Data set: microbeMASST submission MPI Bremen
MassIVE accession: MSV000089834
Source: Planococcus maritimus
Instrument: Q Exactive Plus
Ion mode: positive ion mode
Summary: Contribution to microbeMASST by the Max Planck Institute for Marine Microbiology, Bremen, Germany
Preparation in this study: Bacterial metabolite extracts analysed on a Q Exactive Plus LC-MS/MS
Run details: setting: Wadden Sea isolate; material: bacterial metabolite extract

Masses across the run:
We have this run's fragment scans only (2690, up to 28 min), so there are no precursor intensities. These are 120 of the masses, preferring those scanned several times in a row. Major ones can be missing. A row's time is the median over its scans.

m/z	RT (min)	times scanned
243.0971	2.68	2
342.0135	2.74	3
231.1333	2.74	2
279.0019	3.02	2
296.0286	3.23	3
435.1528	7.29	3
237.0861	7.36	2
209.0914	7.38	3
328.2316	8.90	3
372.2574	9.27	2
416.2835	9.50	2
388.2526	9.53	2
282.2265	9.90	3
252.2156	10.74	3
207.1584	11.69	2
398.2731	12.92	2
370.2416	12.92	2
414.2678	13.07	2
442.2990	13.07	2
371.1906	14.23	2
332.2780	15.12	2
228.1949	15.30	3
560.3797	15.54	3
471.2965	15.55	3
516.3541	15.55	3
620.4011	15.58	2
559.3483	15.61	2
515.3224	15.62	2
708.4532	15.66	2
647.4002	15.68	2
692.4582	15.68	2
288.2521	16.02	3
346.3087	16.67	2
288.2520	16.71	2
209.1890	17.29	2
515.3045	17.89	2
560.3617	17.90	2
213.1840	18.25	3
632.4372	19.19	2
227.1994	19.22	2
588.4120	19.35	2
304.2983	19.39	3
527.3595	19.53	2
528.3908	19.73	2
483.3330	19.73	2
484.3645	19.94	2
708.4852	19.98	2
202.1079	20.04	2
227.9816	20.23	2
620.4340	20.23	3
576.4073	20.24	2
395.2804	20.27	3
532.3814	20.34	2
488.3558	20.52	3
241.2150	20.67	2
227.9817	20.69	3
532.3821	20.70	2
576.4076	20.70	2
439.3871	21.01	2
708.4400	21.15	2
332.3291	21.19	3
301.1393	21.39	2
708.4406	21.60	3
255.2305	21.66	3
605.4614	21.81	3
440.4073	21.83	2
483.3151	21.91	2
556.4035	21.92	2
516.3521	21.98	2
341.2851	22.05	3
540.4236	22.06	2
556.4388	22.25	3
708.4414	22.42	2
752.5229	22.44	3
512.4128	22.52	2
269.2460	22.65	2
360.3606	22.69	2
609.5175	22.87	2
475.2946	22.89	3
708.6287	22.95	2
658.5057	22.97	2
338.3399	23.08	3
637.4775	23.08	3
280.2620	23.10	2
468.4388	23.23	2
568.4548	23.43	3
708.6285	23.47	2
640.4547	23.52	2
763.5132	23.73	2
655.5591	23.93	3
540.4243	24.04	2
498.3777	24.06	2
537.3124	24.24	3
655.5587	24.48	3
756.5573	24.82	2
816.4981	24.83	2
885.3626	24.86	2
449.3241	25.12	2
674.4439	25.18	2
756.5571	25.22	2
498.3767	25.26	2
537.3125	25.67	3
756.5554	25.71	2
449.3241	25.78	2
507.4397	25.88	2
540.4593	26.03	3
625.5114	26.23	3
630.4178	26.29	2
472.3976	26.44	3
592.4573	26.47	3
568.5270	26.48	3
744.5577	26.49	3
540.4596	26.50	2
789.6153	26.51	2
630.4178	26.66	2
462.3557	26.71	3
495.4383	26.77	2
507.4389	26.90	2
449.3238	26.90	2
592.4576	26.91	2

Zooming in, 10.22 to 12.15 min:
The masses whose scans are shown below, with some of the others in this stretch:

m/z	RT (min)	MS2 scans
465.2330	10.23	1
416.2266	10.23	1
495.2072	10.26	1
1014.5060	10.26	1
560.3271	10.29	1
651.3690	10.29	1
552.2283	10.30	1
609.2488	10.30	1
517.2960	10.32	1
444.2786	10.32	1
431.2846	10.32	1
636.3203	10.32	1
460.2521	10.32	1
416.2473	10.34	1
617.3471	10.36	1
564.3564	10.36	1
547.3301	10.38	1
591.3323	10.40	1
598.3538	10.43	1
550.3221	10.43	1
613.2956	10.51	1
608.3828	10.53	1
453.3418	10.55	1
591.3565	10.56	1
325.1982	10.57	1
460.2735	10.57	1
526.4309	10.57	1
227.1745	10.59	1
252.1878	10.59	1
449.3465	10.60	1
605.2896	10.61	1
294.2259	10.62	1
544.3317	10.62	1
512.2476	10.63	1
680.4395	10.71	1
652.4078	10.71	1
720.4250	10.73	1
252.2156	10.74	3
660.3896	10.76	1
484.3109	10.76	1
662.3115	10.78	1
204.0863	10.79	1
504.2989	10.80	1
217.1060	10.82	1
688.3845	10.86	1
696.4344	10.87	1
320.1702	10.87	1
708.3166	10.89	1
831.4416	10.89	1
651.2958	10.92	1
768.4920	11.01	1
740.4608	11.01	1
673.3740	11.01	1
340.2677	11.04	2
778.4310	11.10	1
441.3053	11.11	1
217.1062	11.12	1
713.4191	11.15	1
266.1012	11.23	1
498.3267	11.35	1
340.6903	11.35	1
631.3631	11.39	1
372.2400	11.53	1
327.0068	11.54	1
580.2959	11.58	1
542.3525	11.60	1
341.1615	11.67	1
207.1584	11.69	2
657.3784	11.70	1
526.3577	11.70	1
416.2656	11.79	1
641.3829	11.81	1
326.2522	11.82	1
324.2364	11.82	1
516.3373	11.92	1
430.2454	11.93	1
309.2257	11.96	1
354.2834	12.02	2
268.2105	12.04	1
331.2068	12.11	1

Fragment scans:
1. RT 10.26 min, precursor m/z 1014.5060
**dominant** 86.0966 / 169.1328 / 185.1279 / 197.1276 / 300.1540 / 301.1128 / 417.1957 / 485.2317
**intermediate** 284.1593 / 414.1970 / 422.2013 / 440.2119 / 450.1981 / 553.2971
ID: Small ions: 86.0966 C5H12N+. Formula: undetermined. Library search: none.

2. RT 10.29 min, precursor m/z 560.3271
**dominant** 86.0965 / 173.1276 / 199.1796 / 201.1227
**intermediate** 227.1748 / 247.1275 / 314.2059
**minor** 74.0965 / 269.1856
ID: Tentatively CCC(C)C(NC(=O)C(CC(C)C)NC(=O)C(N)CO)C(=O)NC(CC(=O)O)C(=O)NC(CC(C)C)C(=O)O or a related isomer (C25H45N5O9, [M+H]+). Estimated probability 0.51.

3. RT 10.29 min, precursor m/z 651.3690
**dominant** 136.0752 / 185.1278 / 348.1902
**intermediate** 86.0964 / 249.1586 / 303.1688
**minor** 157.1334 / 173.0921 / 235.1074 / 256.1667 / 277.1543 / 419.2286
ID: Small ions: 157.1334 C8H17N2O+, 136.0752 C8H10NO+, 86.0964 C5H12N+. Formula: undetermined. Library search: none.

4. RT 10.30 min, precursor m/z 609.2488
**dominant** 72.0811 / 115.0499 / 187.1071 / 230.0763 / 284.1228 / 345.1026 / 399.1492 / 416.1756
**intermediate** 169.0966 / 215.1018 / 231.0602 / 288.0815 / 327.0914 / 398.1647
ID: Tentative composition C26H37N6O11+. Estimated probability 0.52.
Chance of each structure for C26H36N6O11 [M+H]+: CC(C)C(N)C(=O)NC(CC(N)=O)C(=O)NC(CC(=O)O)C(=O)NC(CC(=O)O)C(=O)NC(Cc1ccccc1)C(=O)O (in silico), p=0.11 | not listed, p=0.89

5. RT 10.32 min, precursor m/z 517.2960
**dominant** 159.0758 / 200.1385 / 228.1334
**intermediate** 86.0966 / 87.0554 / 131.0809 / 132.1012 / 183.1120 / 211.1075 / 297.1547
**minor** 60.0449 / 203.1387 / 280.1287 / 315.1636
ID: Small ions: 159.0758 C6H11N2O3+, 131.0809 C5H11N2O2+, 87.0554 C3H7N2O+, 86.0966 C5H12N+, 60.0449 C2H6NO+. Formula: undetermined. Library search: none.

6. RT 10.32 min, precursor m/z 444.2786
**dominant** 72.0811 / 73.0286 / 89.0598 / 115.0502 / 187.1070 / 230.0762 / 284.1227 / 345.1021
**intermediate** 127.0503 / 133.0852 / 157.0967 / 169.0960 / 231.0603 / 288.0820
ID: Small ions: 157.0967 C7H13N2O2+, 115.0502 C4H7N2O2+, 89.0598 C4H9O2+, 73.0286 C3H5O2+, 72.0811 C4H10N+. Formula: undetermined. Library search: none.

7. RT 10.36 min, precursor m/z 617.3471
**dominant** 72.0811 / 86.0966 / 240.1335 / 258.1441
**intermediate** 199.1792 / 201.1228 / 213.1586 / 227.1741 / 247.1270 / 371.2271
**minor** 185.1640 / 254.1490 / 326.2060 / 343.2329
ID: Tentative composition C27H49N6O10+. Estimated probability 0.82.

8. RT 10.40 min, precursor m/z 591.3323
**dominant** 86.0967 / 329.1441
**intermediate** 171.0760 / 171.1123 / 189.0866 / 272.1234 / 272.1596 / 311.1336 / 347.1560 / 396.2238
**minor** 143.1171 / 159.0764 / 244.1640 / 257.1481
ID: Small ions: 171.1123 C8H15N2O2+, 171.0760 C7H11N2O3+, 159.0764 C6H11N2O3+, 86.0967 C5H12N+. Formula candidates: C25H47N6O10+, score 0.17. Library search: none.

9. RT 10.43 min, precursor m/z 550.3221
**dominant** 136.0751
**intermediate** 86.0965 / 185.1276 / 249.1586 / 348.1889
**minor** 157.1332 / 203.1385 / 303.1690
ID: Small ions: 157.1332 C8H17N2O+, 136.0751 C8H10NO+, 86.0965 C5H12N+. Formula: undetermined. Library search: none.

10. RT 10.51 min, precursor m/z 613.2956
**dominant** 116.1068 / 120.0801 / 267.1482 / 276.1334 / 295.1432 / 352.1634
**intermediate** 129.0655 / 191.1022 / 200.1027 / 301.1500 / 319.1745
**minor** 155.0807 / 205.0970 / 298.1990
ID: Small ions: 129.0655 C5H9N2O2+, 120.0801 C8H10N+, 116.1068 C6H14NO+. Formula: undetermined. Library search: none.

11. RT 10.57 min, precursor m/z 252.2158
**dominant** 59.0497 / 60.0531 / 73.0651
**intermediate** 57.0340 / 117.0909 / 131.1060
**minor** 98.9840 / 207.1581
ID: Ion C12H30NO4+, likely [M+NH4]+ of C12H26O4; structure open. Estimated probability 0.93. Class: Organooxygen compounds.

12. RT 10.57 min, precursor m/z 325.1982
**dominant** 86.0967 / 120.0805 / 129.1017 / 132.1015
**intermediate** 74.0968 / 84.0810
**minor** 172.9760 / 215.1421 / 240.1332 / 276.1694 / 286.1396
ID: Small ions: 132.1015 C6H14NO2+, 120.0805 C8H10N+, 86.0967 C5H12N+, 84.0810 C5H10N+, 74.0968 C4H12N+. Formula: undetermined. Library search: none.

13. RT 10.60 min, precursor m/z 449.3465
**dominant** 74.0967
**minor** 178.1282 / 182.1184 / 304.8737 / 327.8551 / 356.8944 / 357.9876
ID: Small ions: 74.0967 C4H12N+. Formula candidates: C25H45N4O3+, score 0.10. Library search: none.

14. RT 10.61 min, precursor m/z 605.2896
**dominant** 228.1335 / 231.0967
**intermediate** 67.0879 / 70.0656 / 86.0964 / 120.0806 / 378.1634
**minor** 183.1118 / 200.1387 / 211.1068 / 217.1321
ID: Tentative composition C28H41N6O9+. Estimated probability 0.82.
Chance of each structure for C28H40N6O9 [M+H]+: CC(C)CC(NC(=O)C(N)CC(N)=O)C(=O)NC(Cc1ccccc1)C(=O)NC(CC(=O)N1CCCC1C(=O)O)C(=O)O (in silico), p=0.09 | CC(C)CC(NC(=O)C(CC(N)=O)NC(=O)C(N)Cc1ccccc1)C(=O)N1CCCC1C(=O)NC(CC(=O)O)C(=O)O (in silico), p=0.08 | not listed, p=0.83

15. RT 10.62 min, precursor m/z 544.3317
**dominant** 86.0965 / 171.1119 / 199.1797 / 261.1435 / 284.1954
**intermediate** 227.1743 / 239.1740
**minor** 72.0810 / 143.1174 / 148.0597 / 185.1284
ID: Tentative composition C25H46N5O8+. Estimated probability 0.72.

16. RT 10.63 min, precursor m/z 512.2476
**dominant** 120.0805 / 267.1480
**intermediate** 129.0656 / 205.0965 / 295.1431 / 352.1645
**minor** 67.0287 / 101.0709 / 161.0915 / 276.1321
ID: Ion C26H34N5O6+, likely [M+H]+ of C26H33N5O6; structure open. Estimated probability 0.79.
Chance of each structure for C26H33N5O6 [M+H]+: CC(NC(=O)C(C)NC(=O)CNC(=O)C(Cc1ccccc1)NC(=O)C(N)Cc1ccccc1)C(=O)O (in silico), p=0.09 | CC(NC(=O)C(Cc1ccccc1)NC(=O)C(Cc1ccccc1)NC(=O)C(N)CCC(N)=O)C(=O)O (in silico), p=0.03 | CC(NC(=O)C(CCC(N)=O)NC(=O)C(Cc1ccccc1)NC(=O)C(N)Cc1ccccc1)C(=O)O (in silico), p=0.03 | not listed, p=0.85

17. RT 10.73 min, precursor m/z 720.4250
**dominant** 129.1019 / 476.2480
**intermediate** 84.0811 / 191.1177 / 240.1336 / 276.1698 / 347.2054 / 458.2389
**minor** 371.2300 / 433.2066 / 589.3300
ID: Small ions: 129.1019 C6H13N2O+, 84.0811 C5H10N+. Formula: undetermined. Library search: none.

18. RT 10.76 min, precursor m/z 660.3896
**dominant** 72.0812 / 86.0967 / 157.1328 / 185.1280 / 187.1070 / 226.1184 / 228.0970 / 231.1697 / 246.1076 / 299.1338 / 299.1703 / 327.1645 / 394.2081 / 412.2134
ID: Tentative composition C29H54N7O10+. Estimated probability 0.61.

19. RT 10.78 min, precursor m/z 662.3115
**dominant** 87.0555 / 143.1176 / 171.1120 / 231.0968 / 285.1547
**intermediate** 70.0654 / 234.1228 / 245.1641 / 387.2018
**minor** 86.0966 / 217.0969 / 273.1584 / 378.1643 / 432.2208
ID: Small ions: 143.1176 C7H15N2O+, 87.0555 C3H7N2O+, 86.0966 C5H12N+, 70.0654 C4H8N+. Formula: undetermined. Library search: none.

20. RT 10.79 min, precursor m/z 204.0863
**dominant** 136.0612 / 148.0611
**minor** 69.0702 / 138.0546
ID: Small ions: 138.0546 C7H8NO2+, 136.0612 C5H6N5+, 69.0702 C5H9+. Formula candidates: C9H10N5O+, score 0.17. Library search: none.

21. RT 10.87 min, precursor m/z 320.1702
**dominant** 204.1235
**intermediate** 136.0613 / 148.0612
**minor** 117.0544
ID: Ion C15H22N5O3+, likely [M+H]+ of C15H21N5O3; structure open. Estimated probability 0.99.

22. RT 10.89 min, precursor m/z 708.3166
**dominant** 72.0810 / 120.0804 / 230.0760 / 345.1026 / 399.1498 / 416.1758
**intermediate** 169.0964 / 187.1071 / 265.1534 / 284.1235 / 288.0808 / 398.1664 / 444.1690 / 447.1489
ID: Small ions: 120.0804 C8H10N+, 72.0810 C4H10N+. Formula: undetermined. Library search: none.

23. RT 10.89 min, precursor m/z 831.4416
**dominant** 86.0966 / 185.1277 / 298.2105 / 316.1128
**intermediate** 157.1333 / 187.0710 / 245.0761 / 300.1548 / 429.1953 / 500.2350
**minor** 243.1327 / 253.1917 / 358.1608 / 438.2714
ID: Small ions: 157.1333 C8H17N2O+, 86.0966 C5H12N+. Formula: undetermined. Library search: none.

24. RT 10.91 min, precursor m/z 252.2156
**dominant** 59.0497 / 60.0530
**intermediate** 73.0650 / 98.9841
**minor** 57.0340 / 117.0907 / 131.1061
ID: Ion C12H30NO4+, likely [M+NH4]+ of C12H26O4; structure open. Estimated probability 0.93. Class: Organooxygen compounds.

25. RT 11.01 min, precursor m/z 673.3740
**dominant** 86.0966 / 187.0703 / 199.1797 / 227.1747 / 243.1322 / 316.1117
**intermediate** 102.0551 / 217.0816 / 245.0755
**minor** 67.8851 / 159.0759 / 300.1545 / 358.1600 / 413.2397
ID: Tentative composition C30H53N6O11+. Estimated probability 0.51.
Chance of each structure for C30H52N6O11 [M+H]+: CC(C)CC(NC(=O)C(N)CC(=O)O)C(=O)NC(C)C(=O)NC(CC(C)C)C(=O)NC(CC(C)C)C(=O)NC(CCC(=O)O)C(=O)O, p=0.06 | CC(C)CC(NC(=O)C(CC(=O)O)NC(=O)C(C)NC(=O)C(CC(C)C)NC(=O)C(CC(C)C)NC(=O)C(N)CCC(=O)O)C(=O)O, p=0.05 | CCC(C)C(NC(=O)C(N)CC(C)C)C(=O)NC(CC(C)C)C(=O)NC(CCC(=O)O)C(=O)NC(C)C(=O)NC(CC(=O)O)C(=O)O (in silico), p=0.04 | not listed, p=0.85

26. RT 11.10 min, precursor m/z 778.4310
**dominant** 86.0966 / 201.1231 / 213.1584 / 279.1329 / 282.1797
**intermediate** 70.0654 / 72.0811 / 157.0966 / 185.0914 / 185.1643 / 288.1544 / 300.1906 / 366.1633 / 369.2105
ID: Small ions: 157.0966 C7H13N2O2+, 86.0966 C5H12N+, 72.0811 C4H10N+, 70.0654 C4H8N+. Formula: undetermined. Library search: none.

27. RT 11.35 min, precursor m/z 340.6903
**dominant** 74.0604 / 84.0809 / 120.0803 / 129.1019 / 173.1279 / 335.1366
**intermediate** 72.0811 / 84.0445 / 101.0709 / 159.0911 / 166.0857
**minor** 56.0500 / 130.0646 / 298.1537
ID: Small ions: 129.1019 C6H13N2O+, 120.0803 C8H10N+, 84.0809 C5H10N+, 84.0445 C4H6NO+, 74.0604 C3H8NO+. Formula: undetermined. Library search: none.

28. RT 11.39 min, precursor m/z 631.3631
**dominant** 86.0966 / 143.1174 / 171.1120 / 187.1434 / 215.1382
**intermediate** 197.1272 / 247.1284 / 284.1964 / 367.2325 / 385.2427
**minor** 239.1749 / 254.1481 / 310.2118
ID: Tentative composition C28H51N6O10+. Estimated probability 0.79.
Chance of each structure for C28H50N6O10 [M+H]+: CC(C)CC(N)C(=O)NC(C)C(=O)NC(C(=O)NC(C(=O)NC(CC(=O)O)C(=O)NC(CC(C)C)C(=O)O)C(C)O)C(C)C, p=0.08 | CCC(C)C(N)C(=O)NC(CCCCNC(C)=O)C(=O)NC(C(=O)NC(C(=O)NC(CC(=O)O)C(=O)O)C(C)O)C(C)CC (in silico), p=0.04 | CC(C)CC(N)C(=O)NCC(=O)NC(CC(=O)O)C(=O)NC(CC(C)C)C(=O)NC(CC(C)C)C(=O)NC(C(=O)O)C(C)O (in silico), p=0.03 | not listed, p=0.85

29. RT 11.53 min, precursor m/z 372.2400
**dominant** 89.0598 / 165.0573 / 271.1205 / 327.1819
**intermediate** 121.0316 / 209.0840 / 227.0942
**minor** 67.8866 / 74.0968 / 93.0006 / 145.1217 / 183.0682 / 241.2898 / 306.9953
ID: Ion C16H38NO6S+, likely [M+NH4]+ of C16H34O6S; structure open. Estimated probability 0.74.
Chance of each structure for C16H34O6S [M+NH4]+: CCCCCCOCCOCCOCCOCCS(=O)(=O)CC (in silico), p=0.20 | not listed, p=0.80

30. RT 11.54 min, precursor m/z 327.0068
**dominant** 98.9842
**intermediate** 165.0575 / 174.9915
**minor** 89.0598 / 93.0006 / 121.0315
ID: Composition C9H19Cl3O4P+; not identified further.

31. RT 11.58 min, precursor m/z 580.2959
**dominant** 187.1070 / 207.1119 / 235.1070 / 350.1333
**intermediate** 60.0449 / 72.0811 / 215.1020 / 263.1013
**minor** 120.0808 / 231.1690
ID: Small ions: 120.0808 C8H10N+, 72.0811 C4H10N+, 60.0449 C2H6NO+. Formula: undetermined. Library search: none.

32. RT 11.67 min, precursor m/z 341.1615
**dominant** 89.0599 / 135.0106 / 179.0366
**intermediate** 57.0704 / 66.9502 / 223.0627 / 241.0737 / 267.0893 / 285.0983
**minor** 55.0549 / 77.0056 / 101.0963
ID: Tentative composition C14H29O7S+. Estimated probability 0.63.

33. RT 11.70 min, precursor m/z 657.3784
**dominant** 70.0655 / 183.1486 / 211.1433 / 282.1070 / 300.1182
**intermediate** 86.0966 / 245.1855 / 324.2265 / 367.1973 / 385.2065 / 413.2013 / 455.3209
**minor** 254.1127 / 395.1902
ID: Tentative composition C30H53N6O10+. Estimated probability 0.76.
Chance of each structure for C30H52N6O10 [M+H]+: CCC(C)C(NC(=O)C(CC(=O)O)NC(=O)C(CO)NC(=O)C(CC(C)C)NC(=O)C1CCCN1)C(=O)NC(CC(C)C)C(=O)O (in silico), p=0.10 | CCC(C)C(NC(=O)C(CC(=O)O)NC(=O)C1CCCN1C(=O)C(N)CO)C(=O)NC(C(=O)NC(CC(C)C)C(=O)O)C(C)CC (in silico), p=0.03 | not listed, p=0.87

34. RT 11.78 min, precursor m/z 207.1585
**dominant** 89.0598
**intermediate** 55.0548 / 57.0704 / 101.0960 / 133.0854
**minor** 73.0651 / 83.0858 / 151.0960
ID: Composition C10H23O4+; not identified further. Estimated probability 1.00. Class: Organooxygen compounds.

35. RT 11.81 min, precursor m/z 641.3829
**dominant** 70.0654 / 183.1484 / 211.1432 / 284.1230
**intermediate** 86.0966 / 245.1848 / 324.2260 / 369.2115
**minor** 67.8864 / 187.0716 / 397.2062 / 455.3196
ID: Tentative composition C30H53N6O9+. Estimated probability 0.51.

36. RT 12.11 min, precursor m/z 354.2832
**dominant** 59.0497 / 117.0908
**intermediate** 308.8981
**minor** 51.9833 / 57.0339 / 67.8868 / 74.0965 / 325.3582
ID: Ion C17H40NO6+, likely [M+NH4]+ of C17H36O6; structure open. Estimated probability 0.94. Class: Organooxygen compounds.
Chance of each structure for C17H36O6 [M+NH4]+: CCOCC(C)OCC(C)OCC(C)OCC(C)OCC(C)O, p=0.46 | CCOC(C)COC(C)COC(C)COC(C)COC(C)CO, p=0.29 | not listed, p=0.25

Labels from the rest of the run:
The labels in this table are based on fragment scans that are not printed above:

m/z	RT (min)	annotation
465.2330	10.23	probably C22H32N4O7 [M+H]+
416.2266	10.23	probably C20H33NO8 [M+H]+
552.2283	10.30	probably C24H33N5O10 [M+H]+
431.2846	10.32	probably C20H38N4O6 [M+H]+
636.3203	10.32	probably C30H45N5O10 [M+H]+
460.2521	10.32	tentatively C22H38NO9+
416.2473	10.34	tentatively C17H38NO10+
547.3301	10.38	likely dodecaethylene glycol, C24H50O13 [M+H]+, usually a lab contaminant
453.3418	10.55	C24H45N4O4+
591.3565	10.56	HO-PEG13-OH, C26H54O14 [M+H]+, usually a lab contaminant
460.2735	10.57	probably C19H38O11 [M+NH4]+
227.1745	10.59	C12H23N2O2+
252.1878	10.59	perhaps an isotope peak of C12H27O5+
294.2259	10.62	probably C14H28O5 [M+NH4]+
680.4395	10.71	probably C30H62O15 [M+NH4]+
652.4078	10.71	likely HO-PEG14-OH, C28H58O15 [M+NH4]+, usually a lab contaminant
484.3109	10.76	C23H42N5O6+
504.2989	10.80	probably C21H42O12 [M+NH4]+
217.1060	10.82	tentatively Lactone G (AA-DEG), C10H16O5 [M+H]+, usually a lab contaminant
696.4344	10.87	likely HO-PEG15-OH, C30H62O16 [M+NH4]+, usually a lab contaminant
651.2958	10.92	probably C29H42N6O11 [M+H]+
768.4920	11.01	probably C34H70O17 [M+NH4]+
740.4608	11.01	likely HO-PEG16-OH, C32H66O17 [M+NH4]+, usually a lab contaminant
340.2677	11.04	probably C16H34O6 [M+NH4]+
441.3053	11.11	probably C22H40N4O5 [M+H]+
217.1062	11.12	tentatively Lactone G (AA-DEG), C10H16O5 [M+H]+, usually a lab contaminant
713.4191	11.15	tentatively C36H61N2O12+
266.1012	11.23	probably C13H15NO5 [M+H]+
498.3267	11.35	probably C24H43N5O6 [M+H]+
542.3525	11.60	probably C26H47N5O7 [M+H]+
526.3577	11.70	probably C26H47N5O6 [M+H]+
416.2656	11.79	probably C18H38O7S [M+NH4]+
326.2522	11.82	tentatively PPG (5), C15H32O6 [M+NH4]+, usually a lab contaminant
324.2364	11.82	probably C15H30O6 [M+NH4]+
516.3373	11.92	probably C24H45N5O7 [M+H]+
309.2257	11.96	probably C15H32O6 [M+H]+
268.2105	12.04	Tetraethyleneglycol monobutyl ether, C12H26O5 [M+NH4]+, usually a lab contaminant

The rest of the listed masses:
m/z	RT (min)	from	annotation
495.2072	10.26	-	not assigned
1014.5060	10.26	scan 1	not assigned
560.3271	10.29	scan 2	tentatively CCC(C)C(NC(=O)C(CC(C)C)NC(=O)C(N)CO)C(=O)NC(CC(=O)O)C(=O)NC(CC(C)C)C(=O)O or an isomer, C25H45N5O9 [M+H]+
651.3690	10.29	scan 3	not assigned
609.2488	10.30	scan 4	tentatively C26H37N6O11+
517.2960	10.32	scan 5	not assigned
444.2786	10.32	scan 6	not assigned
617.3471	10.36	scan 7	tentatively C27H49N6O10+
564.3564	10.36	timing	probably [M+NH4]+ of the molecule that gives 547.3301 (likely dodecaethylene glycol), usually a lab contaminant
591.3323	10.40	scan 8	not assigned
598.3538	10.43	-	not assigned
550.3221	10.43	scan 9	not assigned
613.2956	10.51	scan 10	not assigned
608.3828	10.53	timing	probably [M+NH4]+ of the molecule that gives 591.3565 (HO-PEG13-OH), usually a lab contaminant
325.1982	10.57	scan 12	not assigned
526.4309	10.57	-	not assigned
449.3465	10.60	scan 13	not assigned
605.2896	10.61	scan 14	tentatively C28H41N6O9+
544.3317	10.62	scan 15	tentatively C25H46N5O8+
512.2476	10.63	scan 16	probably C26H33N5O6 [M+H]+
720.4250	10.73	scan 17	not assigned
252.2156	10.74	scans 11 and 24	probably C12H26O4 [M+NH4]+
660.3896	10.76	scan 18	tentatively C29H54N7O10+
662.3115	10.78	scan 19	not assigned
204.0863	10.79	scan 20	not assigned
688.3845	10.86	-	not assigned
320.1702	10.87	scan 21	probably C15H21N5O3 [M+H]+
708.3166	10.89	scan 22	not assigned
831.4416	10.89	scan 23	not assigned
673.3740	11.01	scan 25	tentatively C30H53N6O11+
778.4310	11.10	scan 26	not assigned
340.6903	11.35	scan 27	not assigned
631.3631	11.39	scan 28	tentatively C28H51N6O10+
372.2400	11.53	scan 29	probably C16H34O6S [M+NH4]+
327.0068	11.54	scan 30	probably C9H19Cl3O4P+
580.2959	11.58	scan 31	not assigned
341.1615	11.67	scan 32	tentatively C14H29O7S+
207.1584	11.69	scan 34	C10H23O4+
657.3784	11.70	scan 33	tentatively C30H53N6O10+
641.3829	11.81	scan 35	tentatively C30H53N6O9+
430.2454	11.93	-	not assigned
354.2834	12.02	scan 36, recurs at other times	probably C17H36O6 [M+NH4]+ (perhaps background, or a peak's tail)
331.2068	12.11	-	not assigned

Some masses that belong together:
- At 10.38 min, 2 masses probably come from one molecule, likely dodecaethylene glycol (C24H50O13), usually a lab contaminant: 547.3301 [M+H]+ and 564.3564 [M+NH4]+.
- At 10.56 min, 2 masses probably come from one molecule, HO-PEG13-OH (C26H54O14), usually a lab contaminant: 591.3565 [M+H]+ and 608.3828 [M+NH4]+.